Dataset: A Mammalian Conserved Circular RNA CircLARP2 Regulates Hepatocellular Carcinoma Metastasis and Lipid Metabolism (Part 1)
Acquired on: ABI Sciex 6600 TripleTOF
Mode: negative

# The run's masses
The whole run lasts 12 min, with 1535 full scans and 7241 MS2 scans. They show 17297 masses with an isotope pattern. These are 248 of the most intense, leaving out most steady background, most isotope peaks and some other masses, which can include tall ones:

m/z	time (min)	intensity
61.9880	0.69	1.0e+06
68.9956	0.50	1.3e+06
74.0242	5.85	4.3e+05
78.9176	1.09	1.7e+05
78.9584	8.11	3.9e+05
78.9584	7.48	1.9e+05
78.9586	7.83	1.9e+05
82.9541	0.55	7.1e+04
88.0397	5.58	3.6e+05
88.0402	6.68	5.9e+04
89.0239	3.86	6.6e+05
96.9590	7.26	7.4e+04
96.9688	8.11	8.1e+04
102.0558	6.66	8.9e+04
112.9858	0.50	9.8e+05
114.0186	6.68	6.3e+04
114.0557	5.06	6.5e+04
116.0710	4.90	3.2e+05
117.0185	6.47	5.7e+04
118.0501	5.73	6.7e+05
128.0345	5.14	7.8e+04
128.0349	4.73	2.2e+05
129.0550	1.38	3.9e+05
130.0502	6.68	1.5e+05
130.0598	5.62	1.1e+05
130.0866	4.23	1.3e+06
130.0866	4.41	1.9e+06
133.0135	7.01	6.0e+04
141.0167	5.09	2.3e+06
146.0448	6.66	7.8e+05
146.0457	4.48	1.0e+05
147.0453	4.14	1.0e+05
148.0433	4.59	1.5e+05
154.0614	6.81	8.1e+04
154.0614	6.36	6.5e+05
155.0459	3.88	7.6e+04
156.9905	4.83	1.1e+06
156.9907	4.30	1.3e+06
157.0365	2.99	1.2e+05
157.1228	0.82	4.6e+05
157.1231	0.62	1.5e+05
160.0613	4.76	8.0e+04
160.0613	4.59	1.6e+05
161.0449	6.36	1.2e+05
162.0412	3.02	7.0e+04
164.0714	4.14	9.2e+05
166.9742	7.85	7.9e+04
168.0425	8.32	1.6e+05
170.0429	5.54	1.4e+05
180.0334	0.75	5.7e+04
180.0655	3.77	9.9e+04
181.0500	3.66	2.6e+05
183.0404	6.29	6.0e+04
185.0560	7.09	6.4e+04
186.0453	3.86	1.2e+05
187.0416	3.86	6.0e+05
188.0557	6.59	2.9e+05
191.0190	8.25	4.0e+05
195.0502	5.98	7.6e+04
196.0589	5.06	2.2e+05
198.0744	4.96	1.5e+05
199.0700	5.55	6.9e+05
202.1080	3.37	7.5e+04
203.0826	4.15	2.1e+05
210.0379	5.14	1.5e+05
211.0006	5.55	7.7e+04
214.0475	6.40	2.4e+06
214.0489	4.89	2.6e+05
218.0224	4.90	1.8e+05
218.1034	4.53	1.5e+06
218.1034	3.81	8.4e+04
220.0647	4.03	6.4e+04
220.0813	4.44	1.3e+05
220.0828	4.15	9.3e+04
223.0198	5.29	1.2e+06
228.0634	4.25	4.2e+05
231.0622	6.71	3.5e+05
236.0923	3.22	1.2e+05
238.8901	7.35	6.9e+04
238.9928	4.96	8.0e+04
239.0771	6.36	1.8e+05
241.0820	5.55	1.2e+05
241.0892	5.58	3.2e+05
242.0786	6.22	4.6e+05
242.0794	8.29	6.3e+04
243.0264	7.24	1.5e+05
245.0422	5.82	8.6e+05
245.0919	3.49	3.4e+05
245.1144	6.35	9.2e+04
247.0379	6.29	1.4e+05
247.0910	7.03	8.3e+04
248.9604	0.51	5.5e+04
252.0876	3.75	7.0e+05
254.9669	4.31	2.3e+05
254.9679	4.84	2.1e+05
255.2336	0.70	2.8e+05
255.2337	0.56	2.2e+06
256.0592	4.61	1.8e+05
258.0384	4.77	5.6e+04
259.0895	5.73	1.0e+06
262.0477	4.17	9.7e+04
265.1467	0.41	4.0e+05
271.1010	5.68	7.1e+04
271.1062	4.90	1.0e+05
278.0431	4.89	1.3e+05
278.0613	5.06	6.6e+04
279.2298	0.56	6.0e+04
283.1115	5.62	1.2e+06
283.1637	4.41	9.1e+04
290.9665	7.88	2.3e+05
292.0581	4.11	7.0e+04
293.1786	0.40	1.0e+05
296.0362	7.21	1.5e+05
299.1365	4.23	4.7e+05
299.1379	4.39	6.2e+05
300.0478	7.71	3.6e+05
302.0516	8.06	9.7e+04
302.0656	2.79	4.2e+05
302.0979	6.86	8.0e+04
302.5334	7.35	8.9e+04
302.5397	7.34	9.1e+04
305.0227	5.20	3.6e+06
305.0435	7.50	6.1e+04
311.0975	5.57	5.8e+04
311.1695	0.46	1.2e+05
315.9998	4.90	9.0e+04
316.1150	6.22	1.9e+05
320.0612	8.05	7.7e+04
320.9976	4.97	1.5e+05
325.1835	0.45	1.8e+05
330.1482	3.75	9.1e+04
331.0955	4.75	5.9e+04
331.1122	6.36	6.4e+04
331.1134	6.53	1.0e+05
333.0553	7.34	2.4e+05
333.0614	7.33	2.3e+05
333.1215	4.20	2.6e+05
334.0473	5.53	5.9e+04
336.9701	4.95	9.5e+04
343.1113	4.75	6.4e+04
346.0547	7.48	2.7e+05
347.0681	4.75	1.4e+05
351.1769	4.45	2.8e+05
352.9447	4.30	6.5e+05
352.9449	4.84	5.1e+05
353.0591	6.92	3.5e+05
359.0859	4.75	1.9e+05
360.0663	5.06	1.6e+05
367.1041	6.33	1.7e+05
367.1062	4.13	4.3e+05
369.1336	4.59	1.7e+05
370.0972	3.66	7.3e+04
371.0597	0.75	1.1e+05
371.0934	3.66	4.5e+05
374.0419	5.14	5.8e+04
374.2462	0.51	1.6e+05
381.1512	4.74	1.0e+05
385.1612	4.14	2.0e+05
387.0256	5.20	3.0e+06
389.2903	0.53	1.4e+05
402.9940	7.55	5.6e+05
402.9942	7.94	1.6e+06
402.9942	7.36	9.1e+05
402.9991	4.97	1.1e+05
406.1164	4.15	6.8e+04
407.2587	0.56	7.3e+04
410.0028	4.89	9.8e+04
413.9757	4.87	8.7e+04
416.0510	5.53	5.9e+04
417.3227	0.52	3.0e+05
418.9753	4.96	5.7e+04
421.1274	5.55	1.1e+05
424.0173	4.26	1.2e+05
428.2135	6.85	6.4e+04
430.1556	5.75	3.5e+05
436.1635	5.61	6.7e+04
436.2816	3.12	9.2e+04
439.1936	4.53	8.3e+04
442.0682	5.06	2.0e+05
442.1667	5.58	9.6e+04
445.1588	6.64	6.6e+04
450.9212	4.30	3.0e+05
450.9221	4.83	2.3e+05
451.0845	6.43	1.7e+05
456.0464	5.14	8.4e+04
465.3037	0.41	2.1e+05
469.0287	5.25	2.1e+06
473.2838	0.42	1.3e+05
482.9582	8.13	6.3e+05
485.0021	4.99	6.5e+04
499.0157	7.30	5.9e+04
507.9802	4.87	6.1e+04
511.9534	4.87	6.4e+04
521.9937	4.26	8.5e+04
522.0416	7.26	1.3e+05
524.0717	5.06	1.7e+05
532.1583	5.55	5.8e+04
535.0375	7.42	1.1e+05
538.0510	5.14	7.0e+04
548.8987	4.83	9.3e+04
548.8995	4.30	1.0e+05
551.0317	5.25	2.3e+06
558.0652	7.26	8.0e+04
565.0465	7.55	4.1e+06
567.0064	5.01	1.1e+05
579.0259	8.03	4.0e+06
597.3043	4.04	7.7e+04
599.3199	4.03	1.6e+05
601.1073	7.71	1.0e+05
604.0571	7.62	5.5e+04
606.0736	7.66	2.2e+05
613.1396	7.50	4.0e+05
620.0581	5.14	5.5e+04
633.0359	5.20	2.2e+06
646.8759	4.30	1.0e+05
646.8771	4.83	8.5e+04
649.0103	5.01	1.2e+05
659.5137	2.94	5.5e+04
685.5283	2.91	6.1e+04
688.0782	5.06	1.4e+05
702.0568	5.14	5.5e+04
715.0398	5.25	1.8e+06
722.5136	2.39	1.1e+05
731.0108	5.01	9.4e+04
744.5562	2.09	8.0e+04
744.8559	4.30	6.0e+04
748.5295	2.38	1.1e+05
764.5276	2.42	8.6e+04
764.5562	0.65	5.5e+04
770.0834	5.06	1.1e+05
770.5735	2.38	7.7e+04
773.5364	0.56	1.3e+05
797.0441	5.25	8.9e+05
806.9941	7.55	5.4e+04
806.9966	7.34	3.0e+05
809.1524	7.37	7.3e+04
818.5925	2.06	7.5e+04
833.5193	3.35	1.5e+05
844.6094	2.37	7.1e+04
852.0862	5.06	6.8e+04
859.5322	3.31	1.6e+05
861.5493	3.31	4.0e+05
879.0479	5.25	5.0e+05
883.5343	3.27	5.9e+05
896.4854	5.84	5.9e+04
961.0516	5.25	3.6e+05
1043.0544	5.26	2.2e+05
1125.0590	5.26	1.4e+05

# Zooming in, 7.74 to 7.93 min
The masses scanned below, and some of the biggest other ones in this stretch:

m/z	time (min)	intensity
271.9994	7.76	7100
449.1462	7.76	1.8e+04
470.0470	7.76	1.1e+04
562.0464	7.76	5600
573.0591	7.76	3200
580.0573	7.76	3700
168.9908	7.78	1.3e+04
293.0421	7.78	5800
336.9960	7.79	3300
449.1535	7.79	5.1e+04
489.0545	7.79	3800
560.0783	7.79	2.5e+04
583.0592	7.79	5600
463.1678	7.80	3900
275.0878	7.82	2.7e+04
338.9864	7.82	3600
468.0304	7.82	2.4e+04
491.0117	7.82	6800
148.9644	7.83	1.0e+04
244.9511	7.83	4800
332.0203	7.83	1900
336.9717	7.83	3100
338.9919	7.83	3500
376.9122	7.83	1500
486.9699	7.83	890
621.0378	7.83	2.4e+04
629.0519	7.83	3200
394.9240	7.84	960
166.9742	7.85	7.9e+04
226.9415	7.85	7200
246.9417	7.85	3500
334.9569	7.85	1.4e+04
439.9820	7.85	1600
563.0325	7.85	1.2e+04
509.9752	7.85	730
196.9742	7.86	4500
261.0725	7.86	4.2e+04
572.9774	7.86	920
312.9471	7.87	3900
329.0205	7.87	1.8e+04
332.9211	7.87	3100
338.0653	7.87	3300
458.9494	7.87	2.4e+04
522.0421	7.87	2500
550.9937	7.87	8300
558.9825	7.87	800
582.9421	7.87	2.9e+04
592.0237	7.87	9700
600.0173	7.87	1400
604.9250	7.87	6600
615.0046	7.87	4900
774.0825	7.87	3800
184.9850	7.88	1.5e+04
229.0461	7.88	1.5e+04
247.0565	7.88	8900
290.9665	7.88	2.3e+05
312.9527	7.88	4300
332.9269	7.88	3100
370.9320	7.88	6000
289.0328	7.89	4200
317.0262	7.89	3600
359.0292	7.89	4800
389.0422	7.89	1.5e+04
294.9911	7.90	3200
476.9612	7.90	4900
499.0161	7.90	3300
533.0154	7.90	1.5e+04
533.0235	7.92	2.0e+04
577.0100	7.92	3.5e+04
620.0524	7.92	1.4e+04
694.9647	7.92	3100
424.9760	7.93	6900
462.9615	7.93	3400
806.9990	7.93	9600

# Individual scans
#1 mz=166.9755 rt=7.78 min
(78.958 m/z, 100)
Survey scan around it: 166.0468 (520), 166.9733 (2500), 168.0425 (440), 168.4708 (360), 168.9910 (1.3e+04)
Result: Likely formula C3H5O6P ([M-H]-, ion C3H4O6P-). (p = 0.88).
Structure candidates for C3H5O6P [M-H]-, most likely first:
Phosphoenolpyruvate, C=C(OP(=O)(O)O)C(=O)O (0.21)
phosphono prop-2-eneperoxoate, C=CC(=O)OOP(=O)(O)O (0.05)
phosphono 2-oxopropanoate, CC(=O)C(=O)OP(=O)(O)O (0.05)
something else (0.69)
Peak assignments:
78.958: O3P- loss of C3H4O3

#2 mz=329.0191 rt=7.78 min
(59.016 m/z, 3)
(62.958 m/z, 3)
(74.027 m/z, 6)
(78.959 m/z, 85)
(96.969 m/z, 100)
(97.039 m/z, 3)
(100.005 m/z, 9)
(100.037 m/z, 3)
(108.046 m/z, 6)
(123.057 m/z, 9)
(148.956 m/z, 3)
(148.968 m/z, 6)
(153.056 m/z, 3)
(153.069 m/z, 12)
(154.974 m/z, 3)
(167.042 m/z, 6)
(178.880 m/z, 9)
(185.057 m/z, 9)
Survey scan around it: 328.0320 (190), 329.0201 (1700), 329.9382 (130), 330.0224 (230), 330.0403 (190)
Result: Likely formula C8H15N2O8PS ([M-H]-, ion C8H14N2O8PS-). (p = 0.86). Likely class: Carboxylic acids and derivatives.
Structure candidates for C8H15N2O8PS [M-H]-, most likely first:
O=C(O)CNC(=O)C(CS)NC(=O)CCOP(=O)(O)O (in silico) (0.16)
something else (0.84)
Peak assignments:
78.959: O3P-
96.969: H2O4P-
100.005: C3H2NO3-
108.046: C6H6NO-

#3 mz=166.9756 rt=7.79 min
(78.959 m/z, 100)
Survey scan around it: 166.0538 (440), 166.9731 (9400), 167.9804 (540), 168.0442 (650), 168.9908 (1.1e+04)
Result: Likely formula C3H5O6P ([M-H]-, ion C3H4O6P-). (p = 0.87).
Structure candidates for C3H5O6P [M-H]-, most likely first:
Phosphoenolpyruvate, C=C(OP(=O)(O)O)C(=O)O (0.21)
phosphono prop-2-eneperoxoate, C=CC(=O)OOP(=O)(O)O (0.05)
phosphono 2-oxopropanoate, CC(=O)C(=O)OP(=O)(O)O (0.05)
something else (0.69)
Peak assignments:
78.959: O3P- loss of C3H4O3

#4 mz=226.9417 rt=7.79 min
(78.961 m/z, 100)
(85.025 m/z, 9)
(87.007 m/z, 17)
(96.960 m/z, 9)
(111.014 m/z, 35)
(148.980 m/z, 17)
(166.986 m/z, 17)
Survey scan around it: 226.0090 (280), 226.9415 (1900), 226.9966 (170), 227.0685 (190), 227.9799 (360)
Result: Reads as inorganic or metal-containing ion. (p = 0.80)

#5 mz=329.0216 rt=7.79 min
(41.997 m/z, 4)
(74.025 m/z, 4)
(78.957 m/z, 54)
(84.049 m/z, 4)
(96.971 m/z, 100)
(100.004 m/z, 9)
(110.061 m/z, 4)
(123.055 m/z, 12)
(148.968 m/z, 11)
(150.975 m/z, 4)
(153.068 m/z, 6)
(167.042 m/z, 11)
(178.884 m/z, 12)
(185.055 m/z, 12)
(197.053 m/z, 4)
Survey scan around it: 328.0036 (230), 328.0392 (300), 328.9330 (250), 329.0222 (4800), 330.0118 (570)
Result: Likely formula C8H15N2O8PS ([M-H]-, ion C8H14N2O8PS-). (p = 0.86).
Structure candidates for C8H15N2O8PS [M-H]-, most likely first:
O=C(O)CNC(=O)C(CS)NC(=O)CCOP(=O)(O)O (in silico) (0.16)
something else (0.84)
Peak assignments:
41.997: CNO-
74.025: C2H4NO2-
96.971: H2O4P-
100.004: C3H2NO3-
110.061: C6H8NO-
123.055: C6H7N2O-
185.055: C7H9N2O4-

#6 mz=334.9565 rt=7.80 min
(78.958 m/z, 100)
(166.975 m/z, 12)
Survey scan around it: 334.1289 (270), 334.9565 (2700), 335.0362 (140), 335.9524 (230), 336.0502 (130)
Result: Appears at about the same time as scan 1, and together they fit one molecule, C3H5O6P, as [M-H]- there and [2M-H]- here. The ion is then C6H9O12P2-.
Structure candidates for C3H5O6P [2M-H]-, most likely first:
Phosphoenolpyruvate, C=C(OP(=O)(O)O)C(=O)O (0.28)
O=P12OC(CO)C(O)(O1)O2 (0.05)
(1-hydroxy-3-oxoprop-1-en-2-yl) dihydrogen phosphate, O=CC(=CO)OP(=O)(O)O (0.04)
CC1(O)OP2(=O)OC1(O)O2 (0.03)
something else (0.60)
Peak assignments:
78.958: O3P-
166.975: C3H4O6P-

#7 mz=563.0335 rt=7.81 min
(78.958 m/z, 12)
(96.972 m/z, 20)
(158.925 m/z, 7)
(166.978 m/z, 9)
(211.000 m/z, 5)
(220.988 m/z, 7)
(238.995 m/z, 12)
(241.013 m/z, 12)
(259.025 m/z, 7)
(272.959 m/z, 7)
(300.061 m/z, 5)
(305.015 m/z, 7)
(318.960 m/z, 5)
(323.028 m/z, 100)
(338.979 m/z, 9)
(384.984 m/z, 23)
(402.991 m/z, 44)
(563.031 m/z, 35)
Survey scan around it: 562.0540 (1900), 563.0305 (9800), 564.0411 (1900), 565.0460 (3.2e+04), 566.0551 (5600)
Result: Tentatively O=C1C(O)C(CO)OC(OP(=O)(O)OP(=O)(O)OCC2OC(n3ccc(=O)[nH]c3=O)C(O)C2O)C1O (C15H22N2O17P2, [M-H]-). (p = 0.69).
Structure candidates for C15H22N2O17P2 [M-H]-, most likely first:
O=C1C(O)C(CO)OC(OP(=O)(O)OP(=O)(O)OCC2OC(n3ccc(=O)[nH]c3=O)C(O)C2O)C1O (0.69)
something else (0.31)
Peak assignments:
78.958: O3P-
166.978: C2H5N2O3P2-
563.031: C15H21N2O17P2- precursor

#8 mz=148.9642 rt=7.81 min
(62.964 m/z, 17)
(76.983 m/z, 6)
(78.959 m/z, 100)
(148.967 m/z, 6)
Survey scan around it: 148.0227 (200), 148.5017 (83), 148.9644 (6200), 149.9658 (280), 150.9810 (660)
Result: Likely formula C3H3O5P ([M-H]-, ion C3H2O5P-). (p = 0.89).
Structure candidates for C3H3O5P [M-H]-, most likely first:
2-oxo-3-phosphopropanoic acid, O=C(O)C(=O)CP(=O)=O (0.13)
3-phosphonoprop-2-ynoic acid, O=C(O)C#CP(=O)(O)O (0.08)
C#CC(=O)OP(=O)(O)O (in silico) (0.07)
CC(=O)C12OP(=O)(O1)O2 (0.05)
something else (0.67)
Peak assignments:
78.959: O3P- loss of C3H2O2

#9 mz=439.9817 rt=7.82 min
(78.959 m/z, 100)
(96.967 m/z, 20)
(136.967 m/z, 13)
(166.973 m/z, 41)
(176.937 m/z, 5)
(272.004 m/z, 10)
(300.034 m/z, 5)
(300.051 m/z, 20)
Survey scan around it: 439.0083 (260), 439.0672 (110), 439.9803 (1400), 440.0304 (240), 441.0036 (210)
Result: Reads as inorganic or metal-containing ion. (p = 0.80)

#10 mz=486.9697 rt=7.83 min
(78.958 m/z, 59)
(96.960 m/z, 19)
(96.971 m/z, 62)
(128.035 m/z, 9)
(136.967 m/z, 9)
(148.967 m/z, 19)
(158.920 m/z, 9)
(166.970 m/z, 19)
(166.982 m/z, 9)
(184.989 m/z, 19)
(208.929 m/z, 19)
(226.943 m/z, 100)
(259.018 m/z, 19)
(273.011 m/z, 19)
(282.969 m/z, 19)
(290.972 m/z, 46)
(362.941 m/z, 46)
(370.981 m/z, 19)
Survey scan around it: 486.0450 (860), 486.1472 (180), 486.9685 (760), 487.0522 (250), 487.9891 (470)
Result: Reads as inorganic or metal-containing ion. (p = 0.65)

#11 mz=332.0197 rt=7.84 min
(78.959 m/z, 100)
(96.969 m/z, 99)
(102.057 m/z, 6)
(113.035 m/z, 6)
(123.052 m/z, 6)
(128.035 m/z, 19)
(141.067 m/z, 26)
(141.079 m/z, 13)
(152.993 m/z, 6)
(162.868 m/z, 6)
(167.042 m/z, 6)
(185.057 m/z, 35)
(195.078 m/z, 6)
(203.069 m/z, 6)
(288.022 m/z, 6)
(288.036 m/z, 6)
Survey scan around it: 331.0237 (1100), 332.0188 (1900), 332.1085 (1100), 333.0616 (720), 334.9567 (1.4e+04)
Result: Small ions: 128.035 C5H6NO3-, 113.035 C4H5N2O2-, 102.057 C4H8NO2-.

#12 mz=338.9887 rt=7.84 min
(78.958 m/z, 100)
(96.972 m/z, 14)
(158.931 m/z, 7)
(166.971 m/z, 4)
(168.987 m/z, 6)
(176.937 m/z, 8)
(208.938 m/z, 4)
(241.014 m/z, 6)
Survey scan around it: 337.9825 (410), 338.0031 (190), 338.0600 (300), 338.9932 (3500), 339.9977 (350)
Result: Likely formula C6H14O12P2 ([M-H]-, ion C6H13O12P2-). (p = 0.93).
Structure candidates for C6H14O12P2 [M-H]-, most likely first:
1,6-di-O-phosphono-fructose, O=C(COP(=O)(O)O)C(O)C(O)C(O)COP(=O)(O)O (0.21)
Fosfructose, O=P(O)(O)OCC1OC(O)(COP(=O)(O)O)C(O)C1O (0.17)
O=C(CO)C(OP(=O)(O)O)C(O)C(O)COP(=O)(O)O (0.06)
O=CC(O)(COP(=O)(O)O)C(O)C(O)COP(=O)(O)O (0.05)
Fructose 2,6-bisphosphate, O=P(O)(O)OCC1OC(CO)(OP(=O)(O)O)C(O)C1O (0.03)
something else (0.48)
Peak assignments:
78.958: O3P-

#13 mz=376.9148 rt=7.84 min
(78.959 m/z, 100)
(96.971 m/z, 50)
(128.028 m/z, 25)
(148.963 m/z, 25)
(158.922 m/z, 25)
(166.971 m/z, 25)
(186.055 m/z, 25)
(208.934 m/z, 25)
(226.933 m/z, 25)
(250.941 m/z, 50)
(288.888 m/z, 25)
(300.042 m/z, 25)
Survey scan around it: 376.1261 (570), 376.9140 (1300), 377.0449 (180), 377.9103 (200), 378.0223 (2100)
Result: Reads as inorganic or metal-containing ion. (p = 0.80)

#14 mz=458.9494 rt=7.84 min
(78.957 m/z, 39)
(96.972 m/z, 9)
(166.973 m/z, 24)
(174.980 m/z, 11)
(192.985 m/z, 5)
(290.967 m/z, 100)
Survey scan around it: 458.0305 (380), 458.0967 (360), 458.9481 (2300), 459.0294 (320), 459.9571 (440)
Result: Reads as inorganic or metal-containing ion. (p = 0.80)

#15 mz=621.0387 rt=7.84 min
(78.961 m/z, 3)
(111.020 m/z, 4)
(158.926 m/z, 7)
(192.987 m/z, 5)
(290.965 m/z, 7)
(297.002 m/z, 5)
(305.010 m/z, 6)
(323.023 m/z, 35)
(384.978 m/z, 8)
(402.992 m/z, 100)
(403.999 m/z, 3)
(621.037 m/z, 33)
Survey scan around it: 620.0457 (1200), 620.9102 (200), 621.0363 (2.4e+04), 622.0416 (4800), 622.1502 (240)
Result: Likely formula C17H24N2O19P2 ([M-H]-, ion C17H23N2O19P2-). (p = 0.89). Likely class: Pyrimidine nucleotides.
Structure candidates for C17H24N2O19P2 [M-H]-, most likely first:
CC(=O)OC1C(O)C(OP(=O)(O)OP(=O)(O)OCC2OC(n3ccc(=O)[nH]c3=O)C(O)C2O)OC(C(=O)O)C1O (in silico) (0.11)
CC(=O)OC1C(C(=O)O)OC(OP(=O)(O)OP(=O)(O)OCC2OC(n3ccc(=O)[nH]c3=O)C(O)C2O)C(O)C1O (in silico) (0.05)
CC(=O)OC1C(OP(=O)(O)OP(=O)(O)OCC2OC(n3ccc(=O)[nH]c3=O)C(O)C2O)OC(C(=O)O)C(O)C1O (in silico) (0.03)
something else (0.81)

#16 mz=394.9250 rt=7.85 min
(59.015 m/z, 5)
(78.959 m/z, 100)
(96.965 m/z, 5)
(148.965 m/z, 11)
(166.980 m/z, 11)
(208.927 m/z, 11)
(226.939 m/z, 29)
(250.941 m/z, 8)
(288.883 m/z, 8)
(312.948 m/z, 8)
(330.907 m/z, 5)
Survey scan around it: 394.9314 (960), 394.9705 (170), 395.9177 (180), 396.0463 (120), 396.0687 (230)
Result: Reads as inorganic or metal-containing ion. (p = 0.80)

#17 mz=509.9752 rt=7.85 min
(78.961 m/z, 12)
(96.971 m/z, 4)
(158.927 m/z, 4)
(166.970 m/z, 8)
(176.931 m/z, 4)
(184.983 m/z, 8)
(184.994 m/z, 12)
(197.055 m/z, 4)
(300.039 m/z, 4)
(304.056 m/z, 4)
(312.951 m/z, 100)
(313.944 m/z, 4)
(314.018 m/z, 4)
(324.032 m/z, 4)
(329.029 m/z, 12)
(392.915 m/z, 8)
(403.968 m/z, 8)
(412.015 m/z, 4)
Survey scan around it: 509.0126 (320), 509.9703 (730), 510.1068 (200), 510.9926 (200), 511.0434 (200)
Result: Reads as inorganic or metal-containing ion. (p = 0.65)

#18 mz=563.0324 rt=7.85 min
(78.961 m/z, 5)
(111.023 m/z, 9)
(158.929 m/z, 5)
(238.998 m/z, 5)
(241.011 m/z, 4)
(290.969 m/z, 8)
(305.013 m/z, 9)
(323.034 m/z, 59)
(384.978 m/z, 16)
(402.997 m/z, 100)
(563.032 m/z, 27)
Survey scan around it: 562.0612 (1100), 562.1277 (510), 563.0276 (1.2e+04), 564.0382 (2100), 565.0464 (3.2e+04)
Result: Tentatively O=C1C(O)C(CO)OC(OP(=O)(O)OP(=O)(O)OCC2OC(n3ccc(=O)[nH]c3=O)C(O)C2O)C1O (C15H22N2O17P2, [M-H]-). A better scan would help confirm this. (p = 0.66).
Structure candidates for C15H22N2O17P2 [M-H]-, most likely first:
O=C1C(O)C(CO)OC(OP(=O)(O)OP(=O)(O)OCC2OC(n3ccc(=O)[nH]c3=O)C(O)C2O)C1O (0.66)
something else (0.34)

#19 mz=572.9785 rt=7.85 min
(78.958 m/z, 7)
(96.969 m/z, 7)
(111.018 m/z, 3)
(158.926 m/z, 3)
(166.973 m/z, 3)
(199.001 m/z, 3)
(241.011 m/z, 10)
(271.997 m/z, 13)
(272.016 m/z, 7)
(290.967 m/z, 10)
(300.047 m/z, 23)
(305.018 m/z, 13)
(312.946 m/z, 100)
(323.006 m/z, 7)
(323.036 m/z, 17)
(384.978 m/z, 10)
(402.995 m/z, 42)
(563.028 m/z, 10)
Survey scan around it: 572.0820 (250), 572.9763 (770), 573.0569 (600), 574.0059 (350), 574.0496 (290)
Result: Likely formula C11H23O19P3 ([M+Na-2H]-, ion C11H21NaO19P3-). (p = 0.90). Likely class: Organooxygen compounds. This ion alone may not settle the call.
Peak assignments:
78.958: O3P-
96.969: H2O4P-

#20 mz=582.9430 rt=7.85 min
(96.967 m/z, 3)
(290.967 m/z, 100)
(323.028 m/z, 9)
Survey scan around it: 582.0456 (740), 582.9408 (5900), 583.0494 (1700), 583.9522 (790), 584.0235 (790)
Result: Reads as inorganic or metal-containing ion. (p = 0.80)

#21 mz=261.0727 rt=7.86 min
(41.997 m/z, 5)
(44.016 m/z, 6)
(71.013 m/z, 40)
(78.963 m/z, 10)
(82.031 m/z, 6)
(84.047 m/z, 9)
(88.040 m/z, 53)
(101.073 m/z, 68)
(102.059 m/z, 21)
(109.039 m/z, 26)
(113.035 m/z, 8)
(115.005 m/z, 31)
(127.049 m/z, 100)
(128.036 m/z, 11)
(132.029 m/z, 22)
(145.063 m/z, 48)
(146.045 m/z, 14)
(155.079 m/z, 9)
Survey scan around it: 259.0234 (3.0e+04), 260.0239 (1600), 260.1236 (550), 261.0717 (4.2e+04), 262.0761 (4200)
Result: The ion is C9H13N2O7-. (p = 1.00).
Peak assignments:
41.997: CNO-
71.013: C3H3O2-
88.040: C3H6NO2-
101.073: C4H9N2O-
113.035: C4H5N2O2-
128.036: C5H6NO3-
132.029: C4H6NO4-
146.045: C5H8NO4-

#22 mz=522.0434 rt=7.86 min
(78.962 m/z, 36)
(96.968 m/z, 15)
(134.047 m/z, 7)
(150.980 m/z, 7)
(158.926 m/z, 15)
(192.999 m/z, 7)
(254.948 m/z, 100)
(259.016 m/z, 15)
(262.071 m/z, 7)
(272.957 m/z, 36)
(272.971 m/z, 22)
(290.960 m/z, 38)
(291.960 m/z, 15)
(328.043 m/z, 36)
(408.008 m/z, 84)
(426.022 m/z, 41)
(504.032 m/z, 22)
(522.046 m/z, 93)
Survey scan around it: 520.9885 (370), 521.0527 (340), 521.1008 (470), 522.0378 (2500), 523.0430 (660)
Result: Likely formula C15H19N5O12P2 ([M-H]-, ion C15H18N5O12P2-). (p = 0.94). Likely class: Purine nucleotides.
Structure candidates for C15H19N5O12P2 [M-H]-, most likely first:
Nc1ncnc2c1ncn2C1OC(COP(=O)(O)OP(=O)(O)OCC2C=CC(=O)O2)C(O)C1O (in silico) (0.16)
something else (0.84)
Peak assignments:
150.980: C3H4O5P-
426.022: C10H14N5O10P2- loss of C5H4O2
504.032: C15H16N5O11P2- loss of H2O
522.046: C15H18N5O12P2- precursor

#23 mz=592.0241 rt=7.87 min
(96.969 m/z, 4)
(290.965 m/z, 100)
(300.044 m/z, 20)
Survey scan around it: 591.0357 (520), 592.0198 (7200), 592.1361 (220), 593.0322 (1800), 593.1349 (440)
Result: Reads as inorganic or metal-containing ion. (p = 0.80)

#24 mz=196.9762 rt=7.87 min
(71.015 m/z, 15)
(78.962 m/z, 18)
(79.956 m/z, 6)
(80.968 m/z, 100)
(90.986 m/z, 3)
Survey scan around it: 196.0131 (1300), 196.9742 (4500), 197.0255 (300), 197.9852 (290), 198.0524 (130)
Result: Likely formula C4H6O7S ([M-H]-, ion C4H5O7S-). Some main peaks are unassigned, so the spectrum may be mixed.

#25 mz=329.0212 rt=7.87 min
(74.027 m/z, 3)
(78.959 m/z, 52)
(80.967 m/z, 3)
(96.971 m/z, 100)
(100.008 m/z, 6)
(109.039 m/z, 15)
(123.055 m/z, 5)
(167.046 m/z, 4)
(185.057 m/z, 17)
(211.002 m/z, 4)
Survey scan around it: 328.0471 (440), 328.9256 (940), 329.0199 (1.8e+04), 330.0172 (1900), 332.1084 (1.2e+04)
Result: Likely formula C8H15N2O8PS ([M-H]-, ion C8H14N2O8PS-). (p = 0.87).
Structure candidates for C8H15N2O8PS [M-H]-, most likely first:
O=C(O)CNC(=O)C(CS)NC(=O)CCOP(=O)(O)O (in silico) (0.16)
something else (0.84)
Peak assignments:
78.959: O3P-
96.971: H2O4P-
123.055: C6H7N2O-
167.046: C7H7N2O3-

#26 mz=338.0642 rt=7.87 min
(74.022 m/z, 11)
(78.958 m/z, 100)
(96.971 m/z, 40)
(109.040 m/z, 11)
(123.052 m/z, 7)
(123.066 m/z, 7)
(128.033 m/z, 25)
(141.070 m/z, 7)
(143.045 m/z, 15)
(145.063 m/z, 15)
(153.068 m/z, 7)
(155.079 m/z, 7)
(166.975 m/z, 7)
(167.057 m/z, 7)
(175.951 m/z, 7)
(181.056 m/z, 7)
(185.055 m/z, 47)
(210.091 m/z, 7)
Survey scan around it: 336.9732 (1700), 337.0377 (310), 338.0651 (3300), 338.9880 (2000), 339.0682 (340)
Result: The ion is C10H16N3O8S-. A better scan would help confirm this. Some main peaks are unassigned, so the spectrum may be mixed.

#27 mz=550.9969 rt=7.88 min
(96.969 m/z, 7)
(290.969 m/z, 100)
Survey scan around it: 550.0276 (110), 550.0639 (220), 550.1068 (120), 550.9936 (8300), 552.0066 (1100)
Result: Appears at about the same time as scan 19, and together they fit one molecule, C11H23O19P3, as [M+Na-2H]- there and [M-H]- here. That would make the ion C11H22O19P3-.
Structure candidates for C11H23O19P3 [M-H]-, most likely first:
O=P(O)(O)OC1OC(COP(=O)(O)OP(=O)(O)OC2OC(CO)C(O)C(O)C2O)C(O)C1O (in silico) (0.04)
O=P(O)(O)OC1C(O)C(O)C(O)C(O)C1OP(=O)(O)OC1C(O)C(O)C(O)C1OP(=O)(O)O (in silico) (0.03)
O=P(O)(O)OC1C(O)C(O)C(O)C(OP(=O)(O)OC2C(O)C(O)C(O)C2OP(=O)(O)O)C1O (in silico) (0.03)
something else (0.90)
Peak assignments:
96.969: H2O4P-
290.969: C5H9O10P2-

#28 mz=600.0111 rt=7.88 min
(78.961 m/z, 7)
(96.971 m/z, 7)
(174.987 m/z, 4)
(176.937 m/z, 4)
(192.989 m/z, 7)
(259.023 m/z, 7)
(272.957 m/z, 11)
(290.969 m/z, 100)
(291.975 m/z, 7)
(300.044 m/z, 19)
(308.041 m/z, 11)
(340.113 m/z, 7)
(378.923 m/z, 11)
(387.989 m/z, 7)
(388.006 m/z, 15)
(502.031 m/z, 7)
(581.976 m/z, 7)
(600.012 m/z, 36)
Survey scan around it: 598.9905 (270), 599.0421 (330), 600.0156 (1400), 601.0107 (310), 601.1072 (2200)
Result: Reads as inorganic or metal-containing ion. (p = 0.80)

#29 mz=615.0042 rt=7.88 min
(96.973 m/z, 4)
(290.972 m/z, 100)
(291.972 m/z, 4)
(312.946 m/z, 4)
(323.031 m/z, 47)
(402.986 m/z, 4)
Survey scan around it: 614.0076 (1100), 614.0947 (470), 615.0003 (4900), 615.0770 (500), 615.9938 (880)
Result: Likely formula C14H23N2O19P3 ([M-H]-, ion C14H22N2O19P3-). (p = 0.87). Likely class: Pyrimidine nucleotides.
Structure candidates for C14H23N2O19P3 [M-H]-, most likely first:
O=c1ccn(C2OC(COP(=O)(O)OP(=O)(O)OC3OC(COP(=O)(O)O)C(O)C3O)C(O)C2O)c(=O)[nH]1 (in silico) (0.12)
O=c1ccn(C2OC(COP(=O)(OC3(O)CC(O)C(CO)O3)OP(=O)(O)OP(=O)(O)O)C(O)C2O)c(=O)[nH]1 (0.03)
something else (0.85)

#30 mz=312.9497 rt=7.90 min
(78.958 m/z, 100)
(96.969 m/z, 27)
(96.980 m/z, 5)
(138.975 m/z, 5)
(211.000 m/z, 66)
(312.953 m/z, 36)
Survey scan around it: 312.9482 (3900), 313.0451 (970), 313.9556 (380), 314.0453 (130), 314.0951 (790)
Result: Likely formula C5H10O10P2 ([M+Na-2H]-, ion C5H8NaO10P2-). This ion alone may not settle the call. (p = 0.81).
Peak assignments:
78.958: O3P-
96.969: H2O4P-
211.000: C5H8O7P-

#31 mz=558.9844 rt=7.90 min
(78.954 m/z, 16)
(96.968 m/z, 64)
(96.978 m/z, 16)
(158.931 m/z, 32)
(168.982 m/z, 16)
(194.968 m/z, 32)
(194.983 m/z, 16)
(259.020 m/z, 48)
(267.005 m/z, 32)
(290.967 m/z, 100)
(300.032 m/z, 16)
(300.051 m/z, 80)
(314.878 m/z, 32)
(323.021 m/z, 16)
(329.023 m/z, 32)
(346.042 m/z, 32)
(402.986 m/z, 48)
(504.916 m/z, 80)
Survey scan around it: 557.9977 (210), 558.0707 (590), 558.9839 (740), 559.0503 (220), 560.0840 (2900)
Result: Reads as inorganic or metal-containing ion. (p = 0.65)

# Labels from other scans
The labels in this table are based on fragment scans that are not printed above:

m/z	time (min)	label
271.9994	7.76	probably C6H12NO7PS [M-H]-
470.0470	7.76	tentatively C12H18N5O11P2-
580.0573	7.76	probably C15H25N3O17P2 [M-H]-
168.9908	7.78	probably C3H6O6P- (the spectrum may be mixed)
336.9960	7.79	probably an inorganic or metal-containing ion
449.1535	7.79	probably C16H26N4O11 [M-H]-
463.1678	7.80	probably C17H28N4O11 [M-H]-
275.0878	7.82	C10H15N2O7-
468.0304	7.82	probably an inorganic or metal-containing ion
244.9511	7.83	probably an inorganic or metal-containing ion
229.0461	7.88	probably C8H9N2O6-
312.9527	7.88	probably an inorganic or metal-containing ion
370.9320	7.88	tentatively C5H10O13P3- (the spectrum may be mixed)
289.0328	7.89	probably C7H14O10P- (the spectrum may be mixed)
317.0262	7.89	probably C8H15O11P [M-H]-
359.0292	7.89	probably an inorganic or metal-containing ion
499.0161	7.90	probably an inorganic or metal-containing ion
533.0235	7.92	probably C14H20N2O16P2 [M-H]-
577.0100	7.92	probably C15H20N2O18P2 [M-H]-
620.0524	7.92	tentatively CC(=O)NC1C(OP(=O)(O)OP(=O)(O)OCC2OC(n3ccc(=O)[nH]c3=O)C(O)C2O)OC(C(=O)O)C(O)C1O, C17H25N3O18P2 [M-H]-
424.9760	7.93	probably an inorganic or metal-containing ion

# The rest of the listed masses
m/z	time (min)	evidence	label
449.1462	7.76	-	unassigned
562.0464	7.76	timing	probably [M-H-H2O]- of the molecule that gives 580.0573 (C15H25N3O17P2)
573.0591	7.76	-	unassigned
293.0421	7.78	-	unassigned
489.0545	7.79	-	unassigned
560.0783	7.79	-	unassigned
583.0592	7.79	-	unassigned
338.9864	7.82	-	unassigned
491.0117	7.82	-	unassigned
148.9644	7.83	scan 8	probably C3H3O5P [M-H]-
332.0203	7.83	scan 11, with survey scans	probably an isotope peak of 329.0205
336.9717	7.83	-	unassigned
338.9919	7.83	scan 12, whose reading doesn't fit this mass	unassigned
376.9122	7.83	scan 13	probably an inorganic or metal-containing ion
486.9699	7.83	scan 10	probably an inorganic or metal-containing ion
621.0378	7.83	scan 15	probably C17H24N2O19P2 [M-H]-
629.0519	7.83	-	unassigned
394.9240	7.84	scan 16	probably an inorganic or metal-containing ion
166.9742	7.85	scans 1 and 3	probably C3H5O6P [M-H]-
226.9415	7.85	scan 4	probably an inorganic or metal-containing ion
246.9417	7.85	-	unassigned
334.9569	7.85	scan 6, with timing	probably [2M-H]- of the molecule that gives 166.9742 (C3H5O6P)
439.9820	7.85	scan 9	probably an inorganic or metal-containing ion
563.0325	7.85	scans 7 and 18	tentatively O=C1C(O)C(CO)OC(OP(=O)(O)OP(=O)(O)OCC2OC(n3ccc(=O)[nH]c3=O)C(O)C2O)C1O, C15H22N2O17P2 [M-H]-
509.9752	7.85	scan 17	probably an inorganic or metal-containing ion
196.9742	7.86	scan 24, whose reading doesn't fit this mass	unassigned
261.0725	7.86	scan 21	C9H13N2O7-
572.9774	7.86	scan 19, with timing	probably [M+Na-2H]- of the molecule that gives 550.9937 (C11H23O19P3)
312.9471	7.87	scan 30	probably C5H10O10P2 [M+Na-2H]-
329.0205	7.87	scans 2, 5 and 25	probably C8H15N2O8PS [M-H]-
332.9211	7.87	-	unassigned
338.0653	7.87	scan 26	probably C10H16N3O8S- (the spectrum may be mixed)
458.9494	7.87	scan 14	probably an inorganic or metal-containing ion
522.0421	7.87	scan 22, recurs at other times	probably C15H19N5O12P2 [M-H]- (perhaps background, or a peak's tail)
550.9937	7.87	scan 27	probably C11H23O19P3 [M-H]-
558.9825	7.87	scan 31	probably an inorganic or metal-containing ion
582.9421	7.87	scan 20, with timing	probably [2M-H]- of the molecule that gives 312.9471 (C5H10O10P2)
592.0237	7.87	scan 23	probably an inorganic or metal-containing ion
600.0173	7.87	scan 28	probably an inorganic or metal-containing ion
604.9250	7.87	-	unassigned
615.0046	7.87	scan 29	probably C14H23N2O19P3 [M-H]-
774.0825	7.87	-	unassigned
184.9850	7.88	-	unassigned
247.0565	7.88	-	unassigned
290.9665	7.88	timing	probably [M-H]- of the molecule that gives 312.9471 (C5H10O10P2)
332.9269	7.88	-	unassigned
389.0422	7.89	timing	probably [M+CH3COO]- of the molecule that gives 329.0205 (C8H15N2O8PS)
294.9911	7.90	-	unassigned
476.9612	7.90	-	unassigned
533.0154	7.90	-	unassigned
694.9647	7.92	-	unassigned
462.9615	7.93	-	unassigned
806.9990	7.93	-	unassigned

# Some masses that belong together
- At 7.76 min, 2 masses probably come from one molecule, C15H25N3O17P2: 580.0573 [M-H]- and 562.0464 [M-H-H2O]-.
- At 7.85 min, 2 masses probably come from one molecule, C3H5O6P: 166.9742 [M-H]- and 334.9569 [2M-H]-.
- At 7.87 min, 2 masses probably come from one molecule, C8H15N2O8PS: 329.0205 [M-H]- and 389.0422 [M+CH3COO]-.
- At 7.87 min, 2 masses probably come from one molecule, C11H23O19P3: 550.9937 [M-H]- and 572.9774 [M+Na-2H]-.
- At 7.87 min, 3 masses probably come from one molecule, C5H10O10P2: 312.9471 [M+Na-2H]-, 290.9665 [M-H]- and 582.9421 [2M-H]-.